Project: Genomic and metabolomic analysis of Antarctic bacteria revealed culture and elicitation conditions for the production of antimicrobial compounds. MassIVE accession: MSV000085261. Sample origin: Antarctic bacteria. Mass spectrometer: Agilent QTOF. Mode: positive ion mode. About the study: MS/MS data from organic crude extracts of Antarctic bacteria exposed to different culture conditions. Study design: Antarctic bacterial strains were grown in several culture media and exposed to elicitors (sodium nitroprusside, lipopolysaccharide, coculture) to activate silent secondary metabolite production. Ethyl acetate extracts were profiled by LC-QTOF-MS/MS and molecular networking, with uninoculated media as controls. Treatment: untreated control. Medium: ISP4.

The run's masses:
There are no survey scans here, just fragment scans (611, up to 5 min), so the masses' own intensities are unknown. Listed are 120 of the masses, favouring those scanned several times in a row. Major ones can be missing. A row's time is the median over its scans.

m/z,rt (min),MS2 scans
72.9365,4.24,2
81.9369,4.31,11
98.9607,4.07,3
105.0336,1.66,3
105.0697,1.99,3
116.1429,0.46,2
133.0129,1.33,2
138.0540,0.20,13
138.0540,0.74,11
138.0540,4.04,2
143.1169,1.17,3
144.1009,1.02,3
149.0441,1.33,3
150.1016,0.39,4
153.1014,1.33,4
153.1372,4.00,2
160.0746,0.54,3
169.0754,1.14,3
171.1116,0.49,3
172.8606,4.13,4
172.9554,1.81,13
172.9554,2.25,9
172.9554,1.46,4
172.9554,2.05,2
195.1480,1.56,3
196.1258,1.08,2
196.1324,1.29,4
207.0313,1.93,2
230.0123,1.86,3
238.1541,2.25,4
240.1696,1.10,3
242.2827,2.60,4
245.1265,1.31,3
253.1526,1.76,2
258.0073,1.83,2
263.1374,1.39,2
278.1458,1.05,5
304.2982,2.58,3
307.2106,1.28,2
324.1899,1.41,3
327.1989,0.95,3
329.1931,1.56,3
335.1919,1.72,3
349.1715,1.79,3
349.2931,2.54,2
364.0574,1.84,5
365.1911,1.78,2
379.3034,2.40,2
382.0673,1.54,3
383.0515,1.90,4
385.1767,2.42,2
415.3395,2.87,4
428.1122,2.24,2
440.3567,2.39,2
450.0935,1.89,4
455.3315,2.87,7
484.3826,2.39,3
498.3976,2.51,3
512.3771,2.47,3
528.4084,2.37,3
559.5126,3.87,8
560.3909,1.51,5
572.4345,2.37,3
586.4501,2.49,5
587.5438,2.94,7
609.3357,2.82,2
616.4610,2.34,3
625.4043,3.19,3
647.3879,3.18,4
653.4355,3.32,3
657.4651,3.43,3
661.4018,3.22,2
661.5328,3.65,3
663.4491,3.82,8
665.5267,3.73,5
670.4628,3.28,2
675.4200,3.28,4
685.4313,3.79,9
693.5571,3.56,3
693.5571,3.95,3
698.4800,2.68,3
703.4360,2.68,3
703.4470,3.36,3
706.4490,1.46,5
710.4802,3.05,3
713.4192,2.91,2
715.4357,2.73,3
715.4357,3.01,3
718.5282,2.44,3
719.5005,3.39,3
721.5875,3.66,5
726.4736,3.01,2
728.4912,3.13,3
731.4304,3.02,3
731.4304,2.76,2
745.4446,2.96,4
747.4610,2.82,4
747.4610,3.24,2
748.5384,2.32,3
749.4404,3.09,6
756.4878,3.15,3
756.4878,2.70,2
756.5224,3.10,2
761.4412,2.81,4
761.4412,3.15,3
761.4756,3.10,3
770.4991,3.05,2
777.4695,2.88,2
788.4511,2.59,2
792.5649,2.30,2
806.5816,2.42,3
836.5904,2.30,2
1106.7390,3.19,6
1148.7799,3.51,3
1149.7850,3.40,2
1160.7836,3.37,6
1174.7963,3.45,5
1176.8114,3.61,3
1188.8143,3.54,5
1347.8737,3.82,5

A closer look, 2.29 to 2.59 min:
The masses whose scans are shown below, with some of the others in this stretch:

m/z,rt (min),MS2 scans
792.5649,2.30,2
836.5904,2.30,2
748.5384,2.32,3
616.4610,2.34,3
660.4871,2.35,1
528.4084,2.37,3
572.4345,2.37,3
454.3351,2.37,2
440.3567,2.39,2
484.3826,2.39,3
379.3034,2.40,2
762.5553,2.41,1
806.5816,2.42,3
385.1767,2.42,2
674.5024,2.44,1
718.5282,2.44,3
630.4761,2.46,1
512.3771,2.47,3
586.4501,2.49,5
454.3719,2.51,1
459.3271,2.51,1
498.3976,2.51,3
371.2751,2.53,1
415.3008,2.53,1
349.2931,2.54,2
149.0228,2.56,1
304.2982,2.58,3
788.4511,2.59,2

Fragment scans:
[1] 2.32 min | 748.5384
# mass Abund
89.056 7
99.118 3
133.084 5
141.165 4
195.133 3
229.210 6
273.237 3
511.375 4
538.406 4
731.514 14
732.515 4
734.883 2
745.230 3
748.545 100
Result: Ion formula probably C36H78NO14+. This scan alone may not settle the call.

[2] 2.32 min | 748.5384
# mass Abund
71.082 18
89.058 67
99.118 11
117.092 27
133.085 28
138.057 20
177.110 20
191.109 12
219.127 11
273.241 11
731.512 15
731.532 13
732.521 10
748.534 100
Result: Likely formula C36H74O14 ([M+NH4]+, ion C36H78NO14+).
Chance of each structure for C36H74O14 [M+NH4]+:
  CCCCCCCCCCOCCOCCOCCOCCOCCOCCOCCOCCOCCOCCOCCOCCOCCO: 38%
  something else: 62%

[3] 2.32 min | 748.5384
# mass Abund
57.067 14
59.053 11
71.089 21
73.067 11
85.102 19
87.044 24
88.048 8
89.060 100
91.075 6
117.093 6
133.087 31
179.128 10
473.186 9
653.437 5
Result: [M+NH4]+ of C36H74O14; a weak lead is CCCCCCCCCCOCCOCCOCCOCCOCCOCCOCCOCCOCCOCCOCCOCCOCCO or something close to it. This scan alone may not settle the call.

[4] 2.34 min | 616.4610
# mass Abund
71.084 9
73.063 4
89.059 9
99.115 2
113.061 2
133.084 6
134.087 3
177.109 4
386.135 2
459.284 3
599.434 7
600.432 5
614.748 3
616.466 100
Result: Composition C30H66NO11+; not identified further. This scan alone may not settle the call.

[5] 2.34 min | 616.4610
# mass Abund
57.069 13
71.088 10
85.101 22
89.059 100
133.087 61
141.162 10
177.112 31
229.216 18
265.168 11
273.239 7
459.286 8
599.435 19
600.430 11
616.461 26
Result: Level 3: related to the [M+NH4]+ ion of Polidocanol, CCCCCCCCCCCCOCCOCCOCCOCCOCCOCCOCCOCCOCCO, with +O (+15.9949 Da). Likely C30H62O11, observed as [M+NH4]+. The formula is firmer than the structure.

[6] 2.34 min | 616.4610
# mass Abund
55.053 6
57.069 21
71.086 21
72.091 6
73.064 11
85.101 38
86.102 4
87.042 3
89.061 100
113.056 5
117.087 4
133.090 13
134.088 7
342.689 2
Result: Fragments: 89.061 C4H9O2+, 85.101 C6H13+, 71.086 C5H11+, 57.069 C4H9+. Likely formula C30H62O11 ([M+NH4]+, ion C30H66NO11+).
Chance of each structure for C30H62O11 [M+NH4]+:
  CCCCCCCCCCOCCOCCOCCOCCOCCOCCOCCOCCOCCOCCO: 46%
  something else: 54%

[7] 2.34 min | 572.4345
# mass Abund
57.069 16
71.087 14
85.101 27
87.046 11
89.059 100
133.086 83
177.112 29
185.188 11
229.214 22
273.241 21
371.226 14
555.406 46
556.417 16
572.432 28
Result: [M+NH4]+ of C28H58O10; a weak lead is CCCCCCCCCCOCCOCCOCCOCCOCCOCCOCCOCCOCCO or something close to it. Class: Organooxygen compounds.

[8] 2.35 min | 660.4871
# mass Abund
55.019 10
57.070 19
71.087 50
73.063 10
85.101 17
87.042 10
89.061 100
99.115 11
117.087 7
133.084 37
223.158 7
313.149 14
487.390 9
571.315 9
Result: Assigned ions: 133.084 C6H13O3+, 89.061 C4H9O2+, 57.070 C4H9+. [M+NH4]+ of C32H66O12; a weak lead is CCCCCCCCCCOCCOCCOCCOCCOCCOCCOCCOCCOCCOCCOCCO or something close to it.

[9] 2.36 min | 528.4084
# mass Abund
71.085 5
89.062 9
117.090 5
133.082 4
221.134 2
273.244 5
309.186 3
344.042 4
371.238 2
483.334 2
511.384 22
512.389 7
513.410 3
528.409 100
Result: Ion formula probably C26H58NO9+.

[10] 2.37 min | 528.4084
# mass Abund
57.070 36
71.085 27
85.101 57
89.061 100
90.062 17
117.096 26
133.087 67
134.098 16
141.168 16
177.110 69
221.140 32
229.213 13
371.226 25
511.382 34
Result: Composition C26H58NO9+; not identified further.

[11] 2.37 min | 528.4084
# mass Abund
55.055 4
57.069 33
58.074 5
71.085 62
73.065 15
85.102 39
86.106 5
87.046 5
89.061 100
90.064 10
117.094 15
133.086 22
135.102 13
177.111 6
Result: [M+NH4]+ of C26H54O9; a weak lead is CCCCCCCCCCOCCOCCOCCOCCOCCOCCOCCOCCO or something close to it.

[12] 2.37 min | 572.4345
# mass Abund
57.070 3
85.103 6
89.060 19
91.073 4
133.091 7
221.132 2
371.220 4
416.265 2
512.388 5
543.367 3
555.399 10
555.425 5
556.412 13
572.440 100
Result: Ion formula probably C28H62NO10+. This scan alone may not settle the call.

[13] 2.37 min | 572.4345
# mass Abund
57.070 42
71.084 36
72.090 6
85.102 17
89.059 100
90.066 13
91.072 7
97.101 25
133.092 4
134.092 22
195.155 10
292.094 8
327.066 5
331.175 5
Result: [M+NH4]+ of C28H58O10; probably CCCCCCCCCCOCCOCCOCCOCCOCCOCCOCCOCCOCCO or a near isomer.

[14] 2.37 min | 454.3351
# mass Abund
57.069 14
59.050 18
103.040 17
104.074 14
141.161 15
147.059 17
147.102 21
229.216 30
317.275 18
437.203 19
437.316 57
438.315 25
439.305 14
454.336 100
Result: Composition C22H48NO8+; not identified further. This scan alone may not settle the call.

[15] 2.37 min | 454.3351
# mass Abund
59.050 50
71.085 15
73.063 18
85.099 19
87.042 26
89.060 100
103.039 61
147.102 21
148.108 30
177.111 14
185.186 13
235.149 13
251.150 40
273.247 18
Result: [M+NH4]+ of C22H44O8; a weak lead is CCCCCCCCCCOCCOCCOCCOCCOCCOCC(=O)O or something close to it.

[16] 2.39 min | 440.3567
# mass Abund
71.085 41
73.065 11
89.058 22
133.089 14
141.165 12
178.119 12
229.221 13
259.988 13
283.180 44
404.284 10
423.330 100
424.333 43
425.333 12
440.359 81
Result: Likely formula C22H46O7 ([M+NH4]+, ion C22H50NO7+). This scan alone may not settle the call.
Chance of each structure for C22H46O7 [M+NH4]+:
  CCCCCCCCCCOCCOCCOCCOCCOCCOCCO: 41%
  CC(C)CCCCCCCOCCOCCOCCOCCOCCOCCO: 5%
  something else: 54%

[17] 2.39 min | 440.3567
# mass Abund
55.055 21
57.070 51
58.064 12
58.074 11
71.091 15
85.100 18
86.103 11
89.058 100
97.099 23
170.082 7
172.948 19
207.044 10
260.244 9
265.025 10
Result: Likely formula C22H46O7 ([M+NH4]+, ion C22H50NO7+).
Chance of each structure for C22H46O7 [M+NH4]+:
  CCCCCCCCCCOCCOCCOCCOCCOCCOCCO: 46%
  CCCCCCOCCOCCOCCOCCOCCOCCOCCCC: 3%
  something else: 51%

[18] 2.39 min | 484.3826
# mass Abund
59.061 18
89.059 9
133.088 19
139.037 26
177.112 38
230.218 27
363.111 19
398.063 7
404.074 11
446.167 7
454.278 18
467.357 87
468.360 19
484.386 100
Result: Ion formula probably C24H54NO8+. This scan alone may not settle the call.

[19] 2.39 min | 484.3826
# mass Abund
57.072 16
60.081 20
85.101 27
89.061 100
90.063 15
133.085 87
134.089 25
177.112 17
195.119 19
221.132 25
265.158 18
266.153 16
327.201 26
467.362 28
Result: Peaks explained: 327.201 C14H31O8+, 133.085 C6H13O3+, 89.061 C4H9O2+, 85.101 C6H13+. Likely formula C24H50O8 ([M+NH4]+, ion C24H54NO8+).
Chance of each structure for C24H50O8 [M+NH4]+:
  CCCCCCCCCCOCCOCCOCCOCCOCCOCCOCCO: 38%
  CCCCCC(CCCC)OCCOCCOCCOCCOCCOCCOCCO: 3%
  something else: 59%

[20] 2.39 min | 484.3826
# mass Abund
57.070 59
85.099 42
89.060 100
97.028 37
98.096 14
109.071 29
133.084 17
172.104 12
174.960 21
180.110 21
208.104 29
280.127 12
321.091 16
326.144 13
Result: Ion formula probably C24H54NO8+.
Chance of each structure for C24H50O8 [M+NH4]+:
  CCCCCCCCCCOCCOCCOCCOCCOCCOCCOCCO: 46%
  something else: 54%

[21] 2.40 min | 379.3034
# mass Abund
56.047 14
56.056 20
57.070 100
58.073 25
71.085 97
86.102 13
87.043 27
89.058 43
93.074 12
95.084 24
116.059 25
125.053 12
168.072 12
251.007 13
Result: [M+H]+ of C20H42O6; a weak lead is 2-[2-[2-[2-(2-decoxyethoxy)ethoxy]ethoxy]ethoxy]ethanol, CCCCCCCCCCOCCOCCOCCOCCOCCO or something close to it.

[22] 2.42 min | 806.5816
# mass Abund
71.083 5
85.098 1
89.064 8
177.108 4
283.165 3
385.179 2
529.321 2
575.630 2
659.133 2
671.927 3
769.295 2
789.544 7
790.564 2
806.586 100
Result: Ion formula probably C39H84NO15+. This scan alone may not settle the call.

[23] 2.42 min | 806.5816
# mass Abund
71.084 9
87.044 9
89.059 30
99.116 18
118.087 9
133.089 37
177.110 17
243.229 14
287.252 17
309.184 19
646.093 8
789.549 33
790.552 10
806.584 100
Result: Fragments: 789.549 C39H81O15+, 309.184 C21H25O2+, 243.229 C15H31O2+, 177.110 C8H17O4+, 99.116 C7H15+, 89.059 C4H9O2+. Composition C39H84NO15+; not identified further.

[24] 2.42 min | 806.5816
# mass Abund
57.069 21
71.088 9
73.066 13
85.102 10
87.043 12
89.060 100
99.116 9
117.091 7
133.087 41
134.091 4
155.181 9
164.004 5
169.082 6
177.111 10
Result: Peaks explained: 133.087 C6H13O3+, 89.060 C4H9O2+. [M+NH4]+ of C39H80O15; a weak lead is CCCCCCCCCCCOCCOCCOCCOCCOCCOCCOCCOCCOCCOCCOCCOCCOCCOCCO or something close to it. Class: Organooxygen compounds.
Chance of each structure for C39H80O15 [M+NH4]+:
  CCCCCCCCCCCOCCOCCOCCOCCOCCOCCOCCOCCOCCOCCOCCOCCOCCOCCO: 38%
  something else: 62%

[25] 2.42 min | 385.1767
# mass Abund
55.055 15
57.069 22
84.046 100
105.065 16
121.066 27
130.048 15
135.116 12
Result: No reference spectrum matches. No confident formula. Low-mass fragments fit 57.069 C4H9+, 55.055 C4H7+.

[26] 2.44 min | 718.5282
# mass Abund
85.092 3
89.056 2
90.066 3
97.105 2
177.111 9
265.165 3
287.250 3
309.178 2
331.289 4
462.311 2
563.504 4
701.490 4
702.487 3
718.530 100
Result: Ion formula probably C35H76NO13+. This scan alone may not settle the call.

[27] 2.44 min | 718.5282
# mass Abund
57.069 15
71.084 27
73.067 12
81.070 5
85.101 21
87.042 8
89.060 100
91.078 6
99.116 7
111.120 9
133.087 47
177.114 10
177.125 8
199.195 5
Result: Likely formula C35H72O13 ([M+NH4]+, ion C35H76NO13+).
Chance of each structure for C35H72O13 [M+NH4]+:
  CCCCCCCCCCCOCCOCCOCCOCCOCCOCCOCCOCCOCCOCCOCCOCCO: 48%
  something else: 52%

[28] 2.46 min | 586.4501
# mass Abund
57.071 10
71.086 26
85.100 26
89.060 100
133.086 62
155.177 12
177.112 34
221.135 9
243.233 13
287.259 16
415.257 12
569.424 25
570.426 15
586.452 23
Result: [M+NH4]+ of C29H60O10; a weak lead is CCCCCCCCCCCOCCOCCOCCOCCOCCOCCOCCOCCOCCO or something close to it.

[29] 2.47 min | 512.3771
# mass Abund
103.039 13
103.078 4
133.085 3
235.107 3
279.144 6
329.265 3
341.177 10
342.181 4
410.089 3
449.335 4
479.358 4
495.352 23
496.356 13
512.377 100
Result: Likely formula C25H50O9 ([M+NH4]+, ion C25H54NO9+). Class: Carboxylic acids and derivatives. This scan alone may not settle the call.
Chance of each structure for C25H50O9 [M+NH4]+:
  CCCCCCCCCCCOCCOCCOCCOCCOCCOCCOCC(=O)O: 41%
  CCCCCCCCCCOCCOCCOCCOCCOCCOCCOCC(=O)OC: 3%
  something else: 56%

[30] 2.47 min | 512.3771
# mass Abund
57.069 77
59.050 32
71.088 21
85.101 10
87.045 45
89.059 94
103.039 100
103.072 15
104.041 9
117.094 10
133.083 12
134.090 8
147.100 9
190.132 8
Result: Likely formula C25H50O9 ([M+NH4]+, ion C25H54NO9+). Class: Carboxylic acids and derivatives.
Chance of each structure for C25H50O9 [M+NH4]+:
  CCCCCCCCCCCOCCOCCOCCOCCOCCOCCOCC(=O)O: 46%
  CCCCCCCCCCOCCOCCOCCOCCOCCOCCOCC(=O)OC: 3%
  something else: 51%

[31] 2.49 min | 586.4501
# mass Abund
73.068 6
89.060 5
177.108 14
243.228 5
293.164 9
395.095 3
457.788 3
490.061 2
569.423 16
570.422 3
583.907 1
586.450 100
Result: Composition C29H64NO10+; not identified further. This scan alone may not settle the call.

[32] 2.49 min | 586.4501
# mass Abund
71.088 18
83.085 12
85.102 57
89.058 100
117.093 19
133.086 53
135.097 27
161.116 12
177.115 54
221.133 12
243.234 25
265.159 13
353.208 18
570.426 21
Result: Fragments: 89.058 C4H9O2+, 85.102 C6H13+. Composition C29H64NO10+; not identified further. Class: Organooxygen compounds.

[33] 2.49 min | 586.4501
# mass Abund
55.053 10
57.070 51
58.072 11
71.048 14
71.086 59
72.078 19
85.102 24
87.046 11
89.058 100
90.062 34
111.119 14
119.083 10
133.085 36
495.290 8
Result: Likely formula C29H60O10 ([M+NH4]+, ion C29H64NO10+).
Chance of each structure for C29H60O10 [M+NH4]+:
  CCCCCCCCCCCOCCOCCOCCOCCOCCOCCOCCOCCOCCO: 52%
  something else: 48%

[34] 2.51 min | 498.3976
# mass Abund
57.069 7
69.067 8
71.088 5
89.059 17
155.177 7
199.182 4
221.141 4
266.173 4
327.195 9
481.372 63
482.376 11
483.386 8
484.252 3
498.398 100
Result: Likely formula C25H52O8 ([M+NH4]+, ion C25H56NO8+). Class: Organooxygen compounds.
Chance of each structure for C25H52O8 [M+NH4]+:
  CCCCCCCCCCCOCCOCCOCCOCCOCCOCCOCCO: 47%
  something else: 53%

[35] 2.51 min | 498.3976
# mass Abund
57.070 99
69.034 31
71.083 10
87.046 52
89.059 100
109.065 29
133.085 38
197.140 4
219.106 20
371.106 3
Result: [M+NH4]+ of C25H52O8; a weak lead is CCCCCCCCCCCOCCOCCOCCOCCOCCOCCOCCO or something close to it.

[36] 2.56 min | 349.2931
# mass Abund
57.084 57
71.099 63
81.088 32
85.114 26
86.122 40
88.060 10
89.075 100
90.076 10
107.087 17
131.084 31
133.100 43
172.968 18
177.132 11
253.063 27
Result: Composition C19H41O5+; not identified further. This scan alone may not settle the call. Much of the strong signal is not assigned to this ion.

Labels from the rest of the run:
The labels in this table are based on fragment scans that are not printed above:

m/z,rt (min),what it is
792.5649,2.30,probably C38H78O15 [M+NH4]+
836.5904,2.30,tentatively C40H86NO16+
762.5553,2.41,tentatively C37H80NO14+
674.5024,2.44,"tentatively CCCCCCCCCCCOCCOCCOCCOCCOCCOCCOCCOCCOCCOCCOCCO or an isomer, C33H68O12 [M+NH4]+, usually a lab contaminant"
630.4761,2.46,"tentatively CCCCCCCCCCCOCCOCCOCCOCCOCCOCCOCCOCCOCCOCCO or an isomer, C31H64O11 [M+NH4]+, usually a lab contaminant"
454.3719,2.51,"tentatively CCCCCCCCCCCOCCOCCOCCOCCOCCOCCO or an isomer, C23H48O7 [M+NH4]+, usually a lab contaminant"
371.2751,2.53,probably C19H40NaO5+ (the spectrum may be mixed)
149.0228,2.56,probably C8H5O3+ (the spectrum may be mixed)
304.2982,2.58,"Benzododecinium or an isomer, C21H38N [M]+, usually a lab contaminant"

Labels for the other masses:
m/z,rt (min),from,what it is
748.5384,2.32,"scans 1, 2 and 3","tentatively CCCCCCCCCCOCCOCCOCCOCCOCCOCCOCCOCCOCCOCCOCCOCCOCCO or an isomer, C36H74O14 [M+NH4]+, usually a lab contaminant"
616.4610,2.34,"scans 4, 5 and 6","probably C30H62O11 [M+NH4]+, in a PEG-type series, so probably a contaminant"
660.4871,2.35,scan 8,"tentatively CCCCCCCCCCOCCOCCOCCOCCOCCOCCOCCOCCOCCOCCOCCO or an isomer, C32H66O12 [M+NH4]+, usually a lab contaminant"
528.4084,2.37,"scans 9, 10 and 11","tentatively CCCCCCCCCCOCCOCCOCCOCCOCCOCCOCCOCCO or an isomer, C26H54O9 [M+NH4]+, usually a lab contaminant"
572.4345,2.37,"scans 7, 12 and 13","likely CCCCCCCCCCOCCOCCOCCOCCOCCOCCOCCOCCOCCO or an isomer, C28H58O10 [M+NH4]+, usually a lab contaminant"
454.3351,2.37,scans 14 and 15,"tentatively CCCCCCCCCCOCCOCCOCCOCCOCCOCC(=O)O or an isomer, C22H44O8 [M+NH4]+, usually a lab contaminant"
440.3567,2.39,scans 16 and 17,"probably C22H46O7 [M+NH4]+, in a PEG-type series, so probably a contaminant"
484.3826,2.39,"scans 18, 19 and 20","probably C24H50O8 [M+NH4]+, in a PEG-type series, so probably a contaminant"
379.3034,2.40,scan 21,"tentatively 2-[2-[2-[2-(2-decoxyethoxy)ethoxy]ethoxy]ethoxy]ethanol or an isomer, C20H42O6 [M+H]+, usually a lab contaminant"
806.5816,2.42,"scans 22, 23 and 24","tentatively CCCCCCCCCCCOCCOCCOCCOCCOCCOCCOCCOCCOCCOCCOCCOCCOCCOCCO or an isomer, C39H80O15 [M+NH4]+, usually a lab contaminant"
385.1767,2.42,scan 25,no label
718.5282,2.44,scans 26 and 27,probably C35H72O13 [M+NH4]+
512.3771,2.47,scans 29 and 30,probably C25H50O9 [M+NH4]+
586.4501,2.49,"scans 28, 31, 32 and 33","tentatively CCCCCCCCCCCOCCOCCOCCOCCOCCOCCOCCOCCOCCO or an isomer, C29H60O10 [M+NH4]+, usually a lab contaminant"
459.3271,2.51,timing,"probably [M+Na]+ of the molecule that gives 454.3719 (tentatively CCCCCCCCCCCOCCOCCOCCOCCOCCOCCO or an isomer), usually a lab contaminant"
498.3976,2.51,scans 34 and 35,"tentatively CCCCCCCCCCCOCCOCCOCCOCCOCCOCCOCCO or an isomer, C25H52O8 [M+NH4]+, usually a lab contaminant"
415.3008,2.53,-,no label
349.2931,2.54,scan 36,probably C19H41O5+ (the spectrum may be mixed)
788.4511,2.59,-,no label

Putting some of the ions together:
- At 2.51 min, 2 masses probably come from one molecule, tentatively CCCCCCCCCCCOCCOCCOCCOCCOCCOCCO or an isomer (C23H48O7), usually a lab contaminant: 454.3719 [M+NH4]+ and 459.3271 [M+Na]+.